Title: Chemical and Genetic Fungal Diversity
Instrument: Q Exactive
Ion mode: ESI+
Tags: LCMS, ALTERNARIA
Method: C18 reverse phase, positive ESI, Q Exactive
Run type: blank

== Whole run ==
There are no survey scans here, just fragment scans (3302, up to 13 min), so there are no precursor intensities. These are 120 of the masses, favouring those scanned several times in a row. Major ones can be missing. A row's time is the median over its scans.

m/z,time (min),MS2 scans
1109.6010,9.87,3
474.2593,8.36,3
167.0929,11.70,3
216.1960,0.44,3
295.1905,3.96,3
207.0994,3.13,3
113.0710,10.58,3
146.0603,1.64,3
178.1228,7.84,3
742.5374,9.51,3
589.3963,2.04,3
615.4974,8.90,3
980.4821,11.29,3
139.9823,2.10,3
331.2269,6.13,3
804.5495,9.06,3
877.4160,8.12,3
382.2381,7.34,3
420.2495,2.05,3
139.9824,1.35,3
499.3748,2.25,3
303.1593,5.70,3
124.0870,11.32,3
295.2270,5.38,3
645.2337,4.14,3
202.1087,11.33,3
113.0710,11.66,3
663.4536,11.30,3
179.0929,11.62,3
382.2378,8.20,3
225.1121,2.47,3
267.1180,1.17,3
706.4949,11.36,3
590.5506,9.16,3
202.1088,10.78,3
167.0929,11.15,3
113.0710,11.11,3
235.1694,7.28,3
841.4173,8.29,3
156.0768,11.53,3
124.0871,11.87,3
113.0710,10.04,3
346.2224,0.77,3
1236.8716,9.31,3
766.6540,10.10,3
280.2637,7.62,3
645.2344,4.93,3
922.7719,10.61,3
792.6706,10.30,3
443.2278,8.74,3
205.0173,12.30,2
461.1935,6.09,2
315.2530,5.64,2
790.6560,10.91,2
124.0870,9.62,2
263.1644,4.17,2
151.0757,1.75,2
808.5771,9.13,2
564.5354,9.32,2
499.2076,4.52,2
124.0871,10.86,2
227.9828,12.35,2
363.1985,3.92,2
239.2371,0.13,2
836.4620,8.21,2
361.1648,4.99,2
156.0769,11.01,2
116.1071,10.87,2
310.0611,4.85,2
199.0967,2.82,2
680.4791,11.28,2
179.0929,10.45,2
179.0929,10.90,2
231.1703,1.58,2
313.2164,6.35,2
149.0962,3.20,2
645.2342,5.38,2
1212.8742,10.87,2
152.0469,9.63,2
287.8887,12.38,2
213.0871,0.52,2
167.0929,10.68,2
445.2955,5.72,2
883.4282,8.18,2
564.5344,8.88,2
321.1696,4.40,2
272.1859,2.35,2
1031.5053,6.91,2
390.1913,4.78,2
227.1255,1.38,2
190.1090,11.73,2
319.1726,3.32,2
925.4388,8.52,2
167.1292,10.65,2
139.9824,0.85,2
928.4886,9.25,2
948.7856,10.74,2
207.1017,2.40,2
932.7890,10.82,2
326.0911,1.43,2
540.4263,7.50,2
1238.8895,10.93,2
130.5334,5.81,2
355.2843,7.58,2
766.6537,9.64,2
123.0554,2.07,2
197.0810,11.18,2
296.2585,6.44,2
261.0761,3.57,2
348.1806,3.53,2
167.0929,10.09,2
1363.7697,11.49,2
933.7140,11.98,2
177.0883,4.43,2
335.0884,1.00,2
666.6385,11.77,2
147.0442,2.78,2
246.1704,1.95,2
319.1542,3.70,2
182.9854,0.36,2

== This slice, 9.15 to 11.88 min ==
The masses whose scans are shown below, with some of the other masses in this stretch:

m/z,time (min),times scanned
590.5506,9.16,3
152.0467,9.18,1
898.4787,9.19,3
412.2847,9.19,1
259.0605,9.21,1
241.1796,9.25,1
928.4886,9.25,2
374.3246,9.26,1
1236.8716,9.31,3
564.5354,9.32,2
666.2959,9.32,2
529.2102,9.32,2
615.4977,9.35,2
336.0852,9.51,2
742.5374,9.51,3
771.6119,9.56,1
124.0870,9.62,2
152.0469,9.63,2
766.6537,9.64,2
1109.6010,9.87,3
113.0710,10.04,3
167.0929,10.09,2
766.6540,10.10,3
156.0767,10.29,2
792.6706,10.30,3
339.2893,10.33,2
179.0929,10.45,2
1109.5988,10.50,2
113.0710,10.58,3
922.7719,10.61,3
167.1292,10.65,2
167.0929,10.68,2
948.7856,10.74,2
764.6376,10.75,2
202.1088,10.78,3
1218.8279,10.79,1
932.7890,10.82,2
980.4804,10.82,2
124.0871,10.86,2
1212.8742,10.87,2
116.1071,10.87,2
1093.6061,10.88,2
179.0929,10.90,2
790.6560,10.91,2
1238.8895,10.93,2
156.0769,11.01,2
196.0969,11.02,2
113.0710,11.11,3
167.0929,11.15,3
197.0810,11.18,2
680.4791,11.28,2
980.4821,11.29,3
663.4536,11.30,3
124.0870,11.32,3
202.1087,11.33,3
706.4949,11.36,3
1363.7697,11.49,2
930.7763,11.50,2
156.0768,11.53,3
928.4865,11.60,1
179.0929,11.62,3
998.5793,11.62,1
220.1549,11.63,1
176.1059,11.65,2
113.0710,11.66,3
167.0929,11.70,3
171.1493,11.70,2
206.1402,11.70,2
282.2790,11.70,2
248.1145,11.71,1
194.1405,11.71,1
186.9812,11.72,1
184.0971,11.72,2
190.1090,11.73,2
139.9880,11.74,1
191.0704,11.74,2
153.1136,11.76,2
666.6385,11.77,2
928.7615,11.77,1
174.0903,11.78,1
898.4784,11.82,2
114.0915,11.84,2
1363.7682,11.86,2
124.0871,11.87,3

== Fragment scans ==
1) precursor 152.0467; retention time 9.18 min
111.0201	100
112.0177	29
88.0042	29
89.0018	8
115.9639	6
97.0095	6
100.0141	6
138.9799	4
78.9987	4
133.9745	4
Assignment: Best ion formula, uncertain: C6H11KNO+. Another ion of the same compound would help confirm this.
Peak assignments: 111.0201 C4H8KO+

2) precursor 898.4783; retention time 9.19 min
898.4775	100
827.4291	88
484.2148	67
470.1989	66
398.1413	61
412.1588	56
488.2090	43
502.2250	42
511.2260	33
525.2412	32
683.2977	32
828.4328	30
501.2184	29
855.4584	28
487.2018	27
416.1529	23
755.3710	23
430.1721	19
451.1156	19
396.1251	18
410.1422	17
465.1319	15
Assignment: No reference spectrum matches. No formula scored well.

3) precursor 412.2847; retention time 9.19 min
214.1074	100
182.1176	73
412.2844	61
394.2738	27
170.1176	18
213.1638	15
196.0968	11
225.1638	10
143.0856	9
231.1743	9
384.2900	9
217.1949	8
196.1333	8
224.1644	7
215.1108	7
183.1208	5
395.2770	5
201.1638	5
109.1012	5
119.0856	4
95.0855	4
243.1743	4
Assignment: Composition C26H38NO3+; not identified further. Likely class: Prenol lipids.
Peak assignments: 412.2844 precursor; 394.2738 C26H36NO2+; 384.2900 C25H38NO2+; 243.1743 C17H23O+; 231.1743 C16H23O+; 225.1638 C17H21+; 224.1644 C13H22NO2+; 217.1949 C16H25+; 213.1638 C16H21+; 201.1638 C15H21+; 196.1333 C11H18NO2+; 196.0968 C10H14NO3+; 182.1176 C10H16NO2+; 170.1176 C9H16NO2+; 143.0856 C11H11+; 119.0856 C9H11+; 109.1012 C8H13+; 95.0855 C7H11+

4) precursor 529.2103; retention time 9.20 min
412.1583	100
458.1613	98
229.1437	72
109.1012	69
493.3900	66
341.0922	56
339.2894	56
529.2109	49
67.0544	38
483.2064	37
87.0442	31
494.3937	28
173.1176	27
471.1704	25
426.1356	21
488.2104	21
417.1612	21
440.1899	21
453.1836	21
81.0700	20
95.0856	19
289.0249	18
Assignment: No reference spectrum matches. Tentative formulas, best first: C32H30N2NaO4+ 0.11. Small ions: 173.1176 C9H17O3+, 109.1012 C8H13+, 95.0856 C7H11+, 87.0442 C4H7O2+, 81.0700 C6H9+, 67.0544 C5H7+.

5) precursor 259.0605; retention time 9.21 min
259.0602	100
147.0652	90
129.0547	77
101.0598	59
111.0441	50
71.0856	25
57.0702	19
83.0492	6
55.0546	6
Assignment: Best ion formula, uncertain: C14H11O5+.

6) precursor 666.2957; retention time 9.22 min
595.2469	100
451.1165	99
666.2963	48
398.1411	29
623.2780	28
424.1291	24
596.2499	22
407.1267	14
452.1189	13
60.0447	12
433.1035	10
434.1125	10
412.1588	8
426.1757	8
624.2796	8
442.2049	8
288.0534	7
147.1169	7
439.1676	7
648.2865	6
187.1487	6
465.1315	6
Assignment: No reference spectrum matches. No formula scored well. Small ions: 147.1169 C11H15+, 60.0447 C2H6NO+.

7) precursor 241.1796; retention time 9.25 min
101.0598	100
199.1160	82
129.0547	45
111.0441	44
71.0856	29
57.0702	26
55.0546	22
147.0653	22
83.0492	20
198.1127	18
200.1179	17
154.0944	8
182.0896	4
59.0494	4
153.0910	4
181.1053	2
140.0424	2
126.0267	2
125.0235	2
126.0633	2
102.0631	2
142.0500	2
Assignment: Tentatively Mono(2-ethylhexyl) adipate, CCCCC(CC)COC(=O)CCCCC(=O)O or a related isomer (C14H26O4, [M+H-H2O]+).
Peak assignments: 129.0547 C6H9O3+; 111.0441 C6H7O2+; 101.0598 C5H9O2+; 83.0492 C5H7O+; 71.0856 C5H11+; 59.0494 C3H7O+; 57.0702 C4H9+; 55.0546 C4H7+

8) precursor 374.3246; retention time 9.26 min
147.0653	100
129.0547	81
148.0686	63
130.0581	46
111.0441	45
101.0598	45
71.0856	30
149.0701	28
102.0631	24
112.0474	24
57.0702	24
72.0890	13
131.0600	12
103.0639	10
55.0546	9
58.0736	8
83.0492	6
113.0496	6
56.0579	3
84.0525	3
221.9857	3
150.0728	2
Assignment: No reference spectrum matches. No formula scored well. Small ions: 147.0653 C6H11O4+, 129.0547 C6H9O3+, 111.0441 C6H7O2+, 101.0598 C5H9O2+, 83.0492 C5H7O+, 71.0856 C5H11+, 57.0702 C4H9+, 55.0546 C4H7+.

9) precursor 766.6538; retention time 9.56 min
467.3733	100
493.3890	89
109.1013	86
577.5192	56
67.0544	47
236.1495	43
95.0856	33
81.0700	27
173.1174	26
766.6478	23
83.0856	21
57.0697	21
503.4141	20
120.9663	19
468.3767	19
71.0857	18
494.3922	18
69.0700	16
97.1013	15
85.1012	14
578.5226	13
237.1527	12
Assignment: [M+H]+ of DGTS 36:1, C46H87NO7 (rule-based lipid annotation).
Peak assignments: 766.6478 precursor; 577.5192 C37H69O4+; 493.3890 C30H53O5+; 467.3733 C28H51O5+; 236.1495 C10H22NO5+; 173.1174 C9H17O3+; 109.1013 C8H13+; 97.1013 C7H13+; 95.0856 C7H11+; 85.1012 C6H13+; 83.0856 C6H11+; 81.0700 C6H9+; 71.0857 C5H11+; 69.0700 C5H9+; 67.0544 C5H7+; 57.0697 C4H9+

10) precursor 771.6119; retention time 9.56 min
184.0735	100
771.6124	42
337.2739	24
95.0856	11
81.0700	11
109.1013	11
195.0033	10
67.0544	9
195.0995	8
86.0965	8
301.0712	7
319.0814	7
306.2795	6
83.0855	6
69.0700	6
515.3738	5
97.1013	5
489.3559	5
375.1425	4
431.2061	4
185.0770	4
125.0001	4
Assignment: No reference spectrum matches. No formula scored well. Small ions: 109.1013 C8H13+, 95.0856 C7H11+, 86.0965 C5H12N+, 83.0855 C6H11+, 81.0700 C6H9+, 69.0700 C5H9+, 67.0544 C5H7+.

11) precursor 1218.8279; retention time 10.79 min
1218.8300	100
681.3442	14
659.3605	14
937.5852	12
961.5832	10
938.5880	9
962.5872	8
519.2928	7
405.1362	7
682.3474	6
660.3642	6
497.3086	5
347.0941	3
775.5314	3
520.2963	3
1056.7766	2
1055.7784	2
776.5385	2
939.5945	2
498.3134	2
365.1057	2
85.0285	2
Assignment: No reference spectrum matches. No formula scored well. Precursor loses C6H10O5 to 1056.7766. Small ions: 85.0285 C4H5O2+.

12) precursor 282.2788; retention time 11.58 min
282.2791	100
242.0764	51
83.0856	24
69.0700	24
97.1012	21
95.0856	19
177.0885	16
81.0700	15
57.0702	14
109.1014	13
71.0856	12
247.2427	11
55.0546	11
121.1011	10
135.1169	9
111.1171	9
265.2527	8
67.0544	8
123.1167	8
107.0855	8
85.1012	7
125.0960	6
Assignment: Composition C18H36NO+; not identified further. Likely class: Fatty Acyls.
Peak assignments: 282.2791 precursor; 265.2527 C18H33O+; 247.2427 C18H31+; 135.1169 C10H15+; 125.0960 C8H13O+; 123.1167 C9H15+; 121.1011 C9H13+; 111.1171 C8H15+; 109.1014 C8H13+; 107.0855 C8H11+; 97.1012 C7H13+; 95.0856 C7H11+; 85.1012 C6H13+; 83.0856 C6H11+; 81.0700 C6H9+; 71.0856 C5H11+; 69.0700 C5H9+; 67.0544 C5H7+; 57.0702 C4H9+; 55.0546 C4H7+

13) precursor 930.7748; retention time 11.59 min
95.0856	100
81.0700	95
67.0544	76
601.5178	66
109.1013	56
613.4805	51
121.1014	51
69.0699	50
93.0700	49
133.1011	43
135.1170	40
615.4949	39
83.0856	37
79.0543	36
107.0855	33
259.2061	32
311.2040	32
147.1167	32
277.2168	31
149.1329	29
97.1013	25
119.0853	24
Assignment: Likely formula C57H100O8 ([M+NH4]+, ion C57H104NO8+).
Peak assignments: 601.5178 C39H69O4+; 277.2168 C18H29O2+; 259.2061 C18H27O+; 149.1329 C11H17+; 147.1167 C11H15+; 135.1170 C10H15+; 133.1011 C10H13+; 121.1014 C9H13+; 119.0853 C9H11+; 109.1013 C8H13+; 107.0855 C8H11+; 97.1013 C7H13+; 95.0856 C7H11+; 93.0700 C7H9+; 83.0856 C6H11+; 81.0700 C6H9+; 79.0543 C6H7+; 69.0699 C5H9+; 67.0544 C5H7+

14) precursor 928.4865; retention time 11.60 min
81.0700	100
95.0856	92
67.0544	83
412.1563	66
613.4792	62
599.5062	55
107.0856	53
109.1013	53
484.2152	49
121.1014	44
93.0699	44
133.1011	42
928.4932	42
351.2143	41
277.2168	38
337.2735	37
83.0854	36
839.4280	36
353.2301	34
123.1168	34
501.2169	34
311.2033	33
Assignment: Best ion formula, uncertain: C46H74NO18+. This scan alone may not settle the call.
Peak assignments: 928.4932 precursor; 839.4280 C42H65NO16+•; 599.5062 C42H65NO+•; 501.2169 C20H37O14+; 337.2735 C21H37O3+; 277.2168 C18H29O2+; 133.1011 C10H13+; 123.1168 C9H15+; 121.1014 C9H13+; 109.1013 C8H13+; 107.0856 C8H11+; 95.0856 C7H11+; 93.0699 C7H9+; 83.0854 C6H11+; 81.0700 C6H9+; 67.0544 C5H7+

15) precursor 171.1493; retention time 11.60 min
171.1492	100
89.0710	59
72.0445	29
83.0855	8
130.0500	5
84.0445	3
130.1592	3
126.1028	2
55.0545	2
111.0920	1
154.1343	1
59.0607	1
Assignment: Likely formula C9H18N2O ([M+H]+, ion C9H19N2O+).
Peak assignments: 171.1492 precursor; 89.0710 C3H9N2O+; 84.0445 C4H6NO+; 83.0855 C6H11+; 72.0445 C3H6NO+
Possible structures for C9H18N2O [M+H]+ (probability): 3-Cyclohexyl-1,1-dimethylurea, CN(C)C(=O)NC1CCCCC1, p=25%; other, p=75%

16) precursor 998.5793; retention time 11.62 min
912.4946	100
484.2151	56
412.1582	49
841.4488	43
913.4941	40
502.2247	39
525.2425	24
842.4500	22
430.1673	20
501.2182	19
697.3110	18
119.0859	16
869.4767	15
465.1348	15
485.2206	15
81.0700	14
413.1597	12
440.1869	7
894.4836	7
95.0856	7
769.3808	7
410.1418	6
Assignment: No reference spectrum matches. No formula scored well. Small ions: 119.0859 C9H11+, 95.0856 C7H11+, 81.0700 C6H9+.

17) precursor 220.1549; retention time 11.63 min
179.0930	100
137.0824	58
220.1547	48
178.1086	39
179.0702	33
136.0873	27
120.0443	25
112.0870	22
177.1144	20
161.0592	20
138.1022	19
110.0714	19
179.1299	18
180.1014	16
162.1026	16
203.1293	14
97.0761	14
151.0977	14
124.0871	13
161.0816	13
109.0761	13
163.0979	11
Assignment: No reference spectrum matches. No formula scored well. Precursor loses NH3 to 203.1293, C3H6 to 178.1086, C3H9N to 161.0816. Small ions: 163.0979 C8H11N4+, 162.1026 C9H12N3+, 151.0977 C7H11N4+, 138.1022 C7H12N3+, 137.0824 C6H9N4+, 136.0873 C7H10N3+, 124.0871 C6H10N3+, 112.0870 C5H10N3+, 110.0714 C5H8N3+, 109.0761 C6H9N2+, 97.0761 C5H9N2+. Commonly read as 110.0714 (histidine immonium), though other structures fit.

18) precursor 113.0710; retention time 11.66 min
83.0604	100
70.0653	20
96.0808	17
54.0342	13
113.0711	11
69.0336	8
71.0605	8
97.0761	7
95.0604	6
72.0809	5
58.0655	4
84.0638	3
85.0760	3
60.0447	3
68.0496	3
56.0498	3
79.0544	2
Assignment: Likely formula C5H8N2O ([M+H]+, ion C5H9N2O+).
Peak assignments: 113.0711 precursor; 95.0604 C5H7N2+; 83.0604 C4H7N2+; 71.0605 C3H7N2+; 70.0653 C4H8N+; 69.0336 C4H5O+; 54.0342 C3H4N+

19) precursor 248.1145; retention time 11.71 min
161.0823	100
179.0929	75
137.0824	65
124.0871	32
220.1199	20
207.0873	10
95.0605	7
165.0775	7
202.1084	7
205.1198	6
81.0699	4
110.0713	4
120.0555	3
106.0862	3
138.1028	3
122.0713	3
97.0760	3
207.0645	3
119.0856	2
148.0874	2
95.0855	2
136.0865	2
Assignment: Best ion formula, uncertain: C11H14N5O2+.
Peak assignments: 220.1199 C10H14N5O+; 207.0873 C9H11N4O2+; 202.1084 C10H12N5+; 179.0929 C8H11N4O+; 165.0775 C7H9N4O+; 161.0823 C8H9N4+; 137.0824 C6H9N4+; 124.0871 C6H10N3+; 95.0605 C5H7N2+

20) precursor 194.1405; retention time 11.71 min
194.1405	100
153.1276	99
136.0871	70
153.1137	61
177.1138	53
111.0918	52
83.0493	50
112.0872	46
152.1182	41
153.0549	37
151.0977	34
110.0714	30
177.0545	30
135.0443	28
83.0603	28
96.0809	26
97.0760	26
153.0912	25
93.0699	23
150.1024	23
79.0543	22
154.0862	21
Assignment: Best ion formula, uncertain: C9H16N5+. This scan alone may not settle the call.
Peak assignments: 194.1405 precursor; 153.1137 C7H13N4+; 152.1182 C8H14N3+; 151.0977 C7H11N4+; 150.1024 C8H12N3+; 136.0871 C7H10N3+; 112.0872 C5H10N3+; 111.0918 C6H11N2+; 110.0714 C5H8N3+; 97.0760 C5H9N2+; 96.0809 C6H10N+; 83.0603 C4H7N2+; 79.0543 C6H7+

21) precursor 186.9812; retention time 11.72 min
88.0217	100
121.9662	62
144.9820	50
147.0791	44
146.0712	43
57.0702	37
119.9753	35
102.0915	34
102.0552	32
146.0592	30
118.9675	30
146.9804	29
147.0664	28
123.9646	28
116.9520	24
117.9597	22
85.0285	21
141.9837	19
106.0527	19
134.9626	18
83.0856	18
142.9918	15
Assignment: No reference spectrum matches. No formula scored well. Precursor loses CO2 to 142.9918.

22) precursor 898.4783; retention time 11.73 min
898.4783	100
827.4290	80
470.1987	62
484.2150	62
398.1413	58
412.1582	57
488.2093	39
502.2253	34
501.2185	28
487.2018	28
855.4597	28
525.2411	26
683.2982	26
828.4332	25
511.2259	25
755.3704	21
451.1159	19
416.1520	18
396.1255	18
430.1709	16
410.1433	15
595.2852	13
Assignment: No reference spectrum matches. No formula scored well.

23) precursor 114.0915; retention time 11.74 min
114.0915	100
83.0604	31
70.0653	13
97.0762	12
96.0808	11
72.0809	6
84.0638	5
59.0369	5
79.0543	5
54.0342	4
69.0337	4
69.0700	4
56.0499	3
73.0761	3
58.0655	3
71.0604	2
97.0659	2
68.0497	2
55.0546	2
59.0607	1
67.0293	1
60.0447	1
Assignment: Likely formula C6H11NO ([M+H]+, ion C6H12NO+).
Peak assignments: 114.0915 precursor; 96.0808 C6H10N+; 79.0543 C6H7+; 72.0809 C4H10N+; 70.0653 C4H8N+; 69.0700 C5H9+; 69.0337 C4H5O+; 68.0497 C4H6N+; 58.0655 C3H8N+; 56.0499 C3H6N+; 55.0546 C4H7+; 54.0342 C3H4N+
Possible structures for C6H11NO [M+H]+ (probability): Caprolactam, OC1=NCCCCC1, p=41%; 3-iminohexan-2-one, CCCC(=N)C(C)=O, p=4%; other, p=55%

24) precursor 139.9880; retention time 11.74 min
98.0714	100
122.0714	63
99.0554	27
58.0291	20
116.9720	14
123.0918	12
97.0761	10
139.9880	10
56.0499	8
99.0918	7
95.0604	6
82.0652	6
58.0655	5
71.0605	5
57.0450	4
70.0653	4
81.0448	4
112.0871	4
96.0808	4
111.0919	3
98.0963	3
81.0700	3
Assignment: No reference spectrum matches. No formula scored well.

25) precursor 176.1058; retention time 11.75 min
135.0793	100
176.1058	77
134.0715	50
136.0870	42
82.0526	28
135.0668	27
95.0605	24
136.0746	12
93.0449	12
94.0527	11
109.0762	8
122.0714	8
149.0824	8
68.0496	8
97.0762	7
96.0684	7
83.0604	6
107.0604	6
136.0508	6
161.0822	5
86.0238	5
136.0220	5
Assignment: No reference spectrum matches. No formula scored well. Small ions: 161.0822 C8H9N4+, 149.0824 C7H9N4+, 136.0870 C7H10N3+, 135.0668 C6H7N4+, 134.0715 C7H8N3+, 122.0714 C6H8N3+, 109.0762 C6H9N2+, 107.0604 C6H7N2+, 68.0496 C4H6N+.

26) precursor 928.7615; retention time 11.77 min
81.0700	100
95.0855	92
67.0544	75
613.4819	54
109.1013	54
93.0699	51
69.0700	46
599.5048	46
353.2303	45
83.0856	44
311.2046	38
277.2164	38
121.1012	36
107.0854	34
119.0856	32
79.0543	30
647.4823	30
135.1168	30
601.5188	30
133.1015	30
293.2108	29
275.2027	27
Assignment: Best ion formula, uncertain: C57H102NO8+.
Peak assignments: 613.4819 C39H65O5+; 601.5188 C39H69O4+; 599.5048 C39H67O4+; 293.2108 C18H29O3+; 277.2164 C18H29O2+; 135.1168 C10H15+; 133.1015 C10H13+; 121.1012 C9H13+; 119.0856 C9H11+; 109.1013 C8H13+; 107.0854 C8H11+; 95.0855 C7H11+; 93.0699 C7H9+; 83.0856 C6H11+; 81.0700 C6H9+; 79.0543 C6H7+; 69.0700 C5H9+; 67.0544 C5H7+

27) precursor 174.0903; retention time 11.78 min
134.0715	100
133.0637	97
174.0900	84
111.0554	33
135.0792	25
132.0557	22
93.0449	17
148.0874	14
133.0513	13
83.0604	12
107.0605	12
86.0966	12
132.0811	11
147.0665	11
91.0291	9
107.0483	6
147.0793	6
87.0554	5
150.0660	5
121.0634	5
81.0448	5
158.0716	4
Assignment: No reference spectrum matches. No formula scored well. Small ions: 147.0665 C7H7N4+, 134.0715 C7H8N3+, 133.0513 C6H5N4+, 132.0811 C9H10N+, 132.0557 C7H6N3+, 107.0605 C6H7N2+, 86.0966 C5H12N+.

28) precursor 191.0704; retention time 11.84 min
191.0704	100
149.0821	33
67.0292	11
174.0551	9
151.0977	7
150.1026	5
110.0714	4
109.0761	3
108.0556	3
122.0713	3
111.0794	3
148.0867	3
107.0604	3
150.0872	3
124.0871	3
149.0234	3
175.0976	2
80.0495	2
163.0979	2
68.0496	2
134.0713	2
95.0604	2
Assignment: Best ion formula, uncertain: C11H11O3+. Another ion of the same compound would help confirm this.

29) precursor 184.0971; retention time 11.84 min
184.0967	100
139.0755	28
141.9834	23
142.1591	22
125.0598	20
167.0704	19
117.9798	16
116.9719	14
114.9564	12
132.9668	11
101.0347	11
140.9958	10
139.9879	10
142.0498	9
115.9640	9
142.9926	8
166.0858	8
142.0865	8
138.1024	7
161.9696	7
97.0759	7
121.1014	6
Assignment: Composition C9H14NO3+; not identified further.

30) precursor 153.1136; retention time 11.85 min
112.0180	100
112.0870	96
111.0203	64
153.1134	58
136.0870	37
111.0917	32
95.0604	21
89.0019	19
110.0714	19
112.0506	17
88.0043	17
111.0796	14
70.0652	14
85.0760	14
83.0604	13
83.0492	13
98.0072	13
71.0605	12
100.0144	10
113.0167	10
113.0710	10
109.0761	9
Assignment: Composition C7H13N4+; not identified further.
Peak assignments: 153.1134 precursor; 136.0870 C7H10N3+; 112.0870 C5H10N3+; 111.0917 C6H11N2+; 110.0714 C5H8N3+; 109.0761 C6H9N2+; 95.0604 C5H7N2+; 85.0760 C4H9N2+; 83.0604 C4H7N2+; 71.0605 C3H7N2+; 70.0652 C4H8N+

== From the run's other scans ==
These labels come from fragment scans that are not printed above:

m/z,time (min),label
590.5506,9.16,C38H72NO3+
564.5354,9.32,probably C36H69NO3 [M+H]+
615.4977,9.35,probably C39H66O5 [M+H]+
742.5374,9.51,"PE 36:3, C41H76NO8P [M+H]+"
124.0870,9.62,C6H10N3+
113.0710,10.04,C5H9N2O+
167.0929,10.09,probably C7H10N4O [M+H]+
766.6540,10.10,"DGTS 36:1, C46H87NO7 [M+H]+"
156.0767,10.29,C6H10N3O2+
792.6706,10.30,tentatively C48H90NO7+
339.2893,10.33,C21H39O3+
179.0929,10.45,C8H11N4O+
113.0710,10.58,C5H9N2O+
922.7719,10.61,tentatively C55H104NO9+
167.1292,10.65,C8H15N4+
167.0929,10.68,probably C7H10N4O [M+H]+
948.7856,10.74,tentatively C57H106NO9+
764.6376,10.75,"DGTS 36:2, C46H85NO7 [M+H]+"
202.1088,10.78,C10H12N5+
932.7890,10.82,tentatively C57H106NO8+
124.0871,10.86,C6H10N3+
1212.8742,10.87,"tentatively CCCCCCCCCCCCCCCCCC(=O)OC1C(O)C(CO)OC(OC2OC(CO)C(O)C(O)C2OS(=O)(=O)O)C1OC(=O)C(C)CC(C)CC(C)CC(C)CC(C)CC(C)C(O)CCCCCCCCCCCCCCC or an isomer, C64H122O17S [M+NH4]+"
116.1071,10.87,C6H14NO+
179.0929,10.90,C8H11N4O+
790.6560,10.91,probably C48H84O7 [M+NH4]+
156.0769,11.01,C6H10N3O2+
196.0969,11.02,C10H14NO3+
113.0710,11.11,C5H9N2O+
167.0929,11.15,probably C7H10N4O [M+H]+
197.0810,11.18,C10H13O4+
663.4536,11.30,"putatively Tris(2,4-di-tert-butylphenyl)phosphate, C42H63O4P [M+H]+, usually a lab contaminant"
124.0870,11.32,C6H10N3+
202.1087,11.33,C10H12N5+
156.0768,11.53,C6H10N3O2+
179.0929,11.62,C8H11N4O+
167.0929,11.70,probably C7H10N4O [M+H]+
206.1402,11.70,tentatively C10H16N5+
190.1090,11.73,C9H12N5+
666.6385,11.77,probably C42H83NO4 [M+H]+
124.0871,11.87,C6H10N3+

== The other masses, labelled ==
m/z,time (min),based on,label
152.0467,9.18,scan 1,tentatively C6H11KNO+
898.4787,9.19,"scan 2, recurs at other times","unknown (perhaps background, or a peak's tail)"
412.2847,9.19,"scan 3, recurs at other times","C26H38NO3+ (perhaps background, or a peak's tail)"
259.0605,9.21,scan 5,tentatively C14H11O5+
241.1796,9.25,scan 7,"tentatively Mono(2-ethylhexyl) adipate or an isomer, C14H26O4 [M+H-H2O]+, usually a lab contaminant"
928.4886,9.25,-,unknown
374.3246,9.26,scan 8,unknown
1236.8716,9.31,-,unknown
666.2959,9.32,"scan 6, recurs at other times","unknown (perhaps background, or a peak's tail)"
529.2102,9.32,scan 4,unknown
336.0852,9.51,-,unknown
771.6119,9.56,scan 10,unknown
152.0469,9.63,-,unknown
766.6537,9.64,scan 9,"DGTS 36:1, C46H87NO7 [M+H]+"
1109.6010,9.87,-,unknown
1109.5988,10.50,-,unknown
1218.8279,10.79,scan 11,unknown
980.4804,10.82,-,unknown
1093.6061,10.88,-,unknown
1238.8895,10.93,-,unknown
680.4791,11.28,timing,"probably [M+NH4]+ of the molecule that gives 663.4536 (putatively Tris(2,4-di-tert-butylphenyl)phosphate), usually a lab contaminant"
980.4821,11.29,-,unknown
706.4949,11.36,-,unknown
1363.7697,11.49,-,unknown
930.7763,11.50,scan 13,probably C57H100O8 [M+NH4]+
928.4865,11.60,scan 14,tentatively C46H74NO18+
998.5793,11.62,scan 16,unknown
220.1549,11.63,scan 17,unknown
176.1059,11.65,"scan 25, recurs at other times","unknown (perhaps background, or a peak's tail)"
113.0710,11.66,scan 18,probably C5H8N2O [M+H]+
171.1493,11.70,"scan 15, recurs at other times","probably C9H18N2O [M+H]+ (perhaps background, or a peak's tail)"
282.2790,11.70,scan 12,C18H36NO+
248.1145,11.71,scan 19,tentatively C11H14N5O2+
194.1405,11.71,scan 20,tentatively C9H16N5+
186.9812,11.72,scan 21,unknown
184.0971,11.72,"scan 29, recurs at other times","probably C9H14NO3+ (perhaps background, or a peak's tail)"
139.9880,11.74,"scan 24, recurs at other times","unknown (perhaps background, or a peak's tail)"
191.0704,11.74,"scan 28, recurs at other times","tentatively C11H11O3+ (perhaps background, or a peak's tail)"
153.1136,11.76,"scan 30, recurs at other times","C7H13N4+ (perhaps background, or a peak's tail)"
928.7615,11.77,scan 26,tentatively C57H102NO8+
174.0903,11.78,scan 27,unknown
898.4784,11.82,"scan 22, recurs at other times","unknown (perhaps background, or a peak's tail)"
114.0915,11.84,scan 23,probably C6H11NO [M+H]+
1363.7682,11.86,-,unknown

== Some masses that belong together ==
- At 11.30 min, 2 masses probably come from one molecule, putatively Tris(2,4-di-tert-butylphenyl)phosphate (C42H63O4P), usually a lab contaminant: 663.4536 [M+H]+ and 680.4791 [M+NH4]+.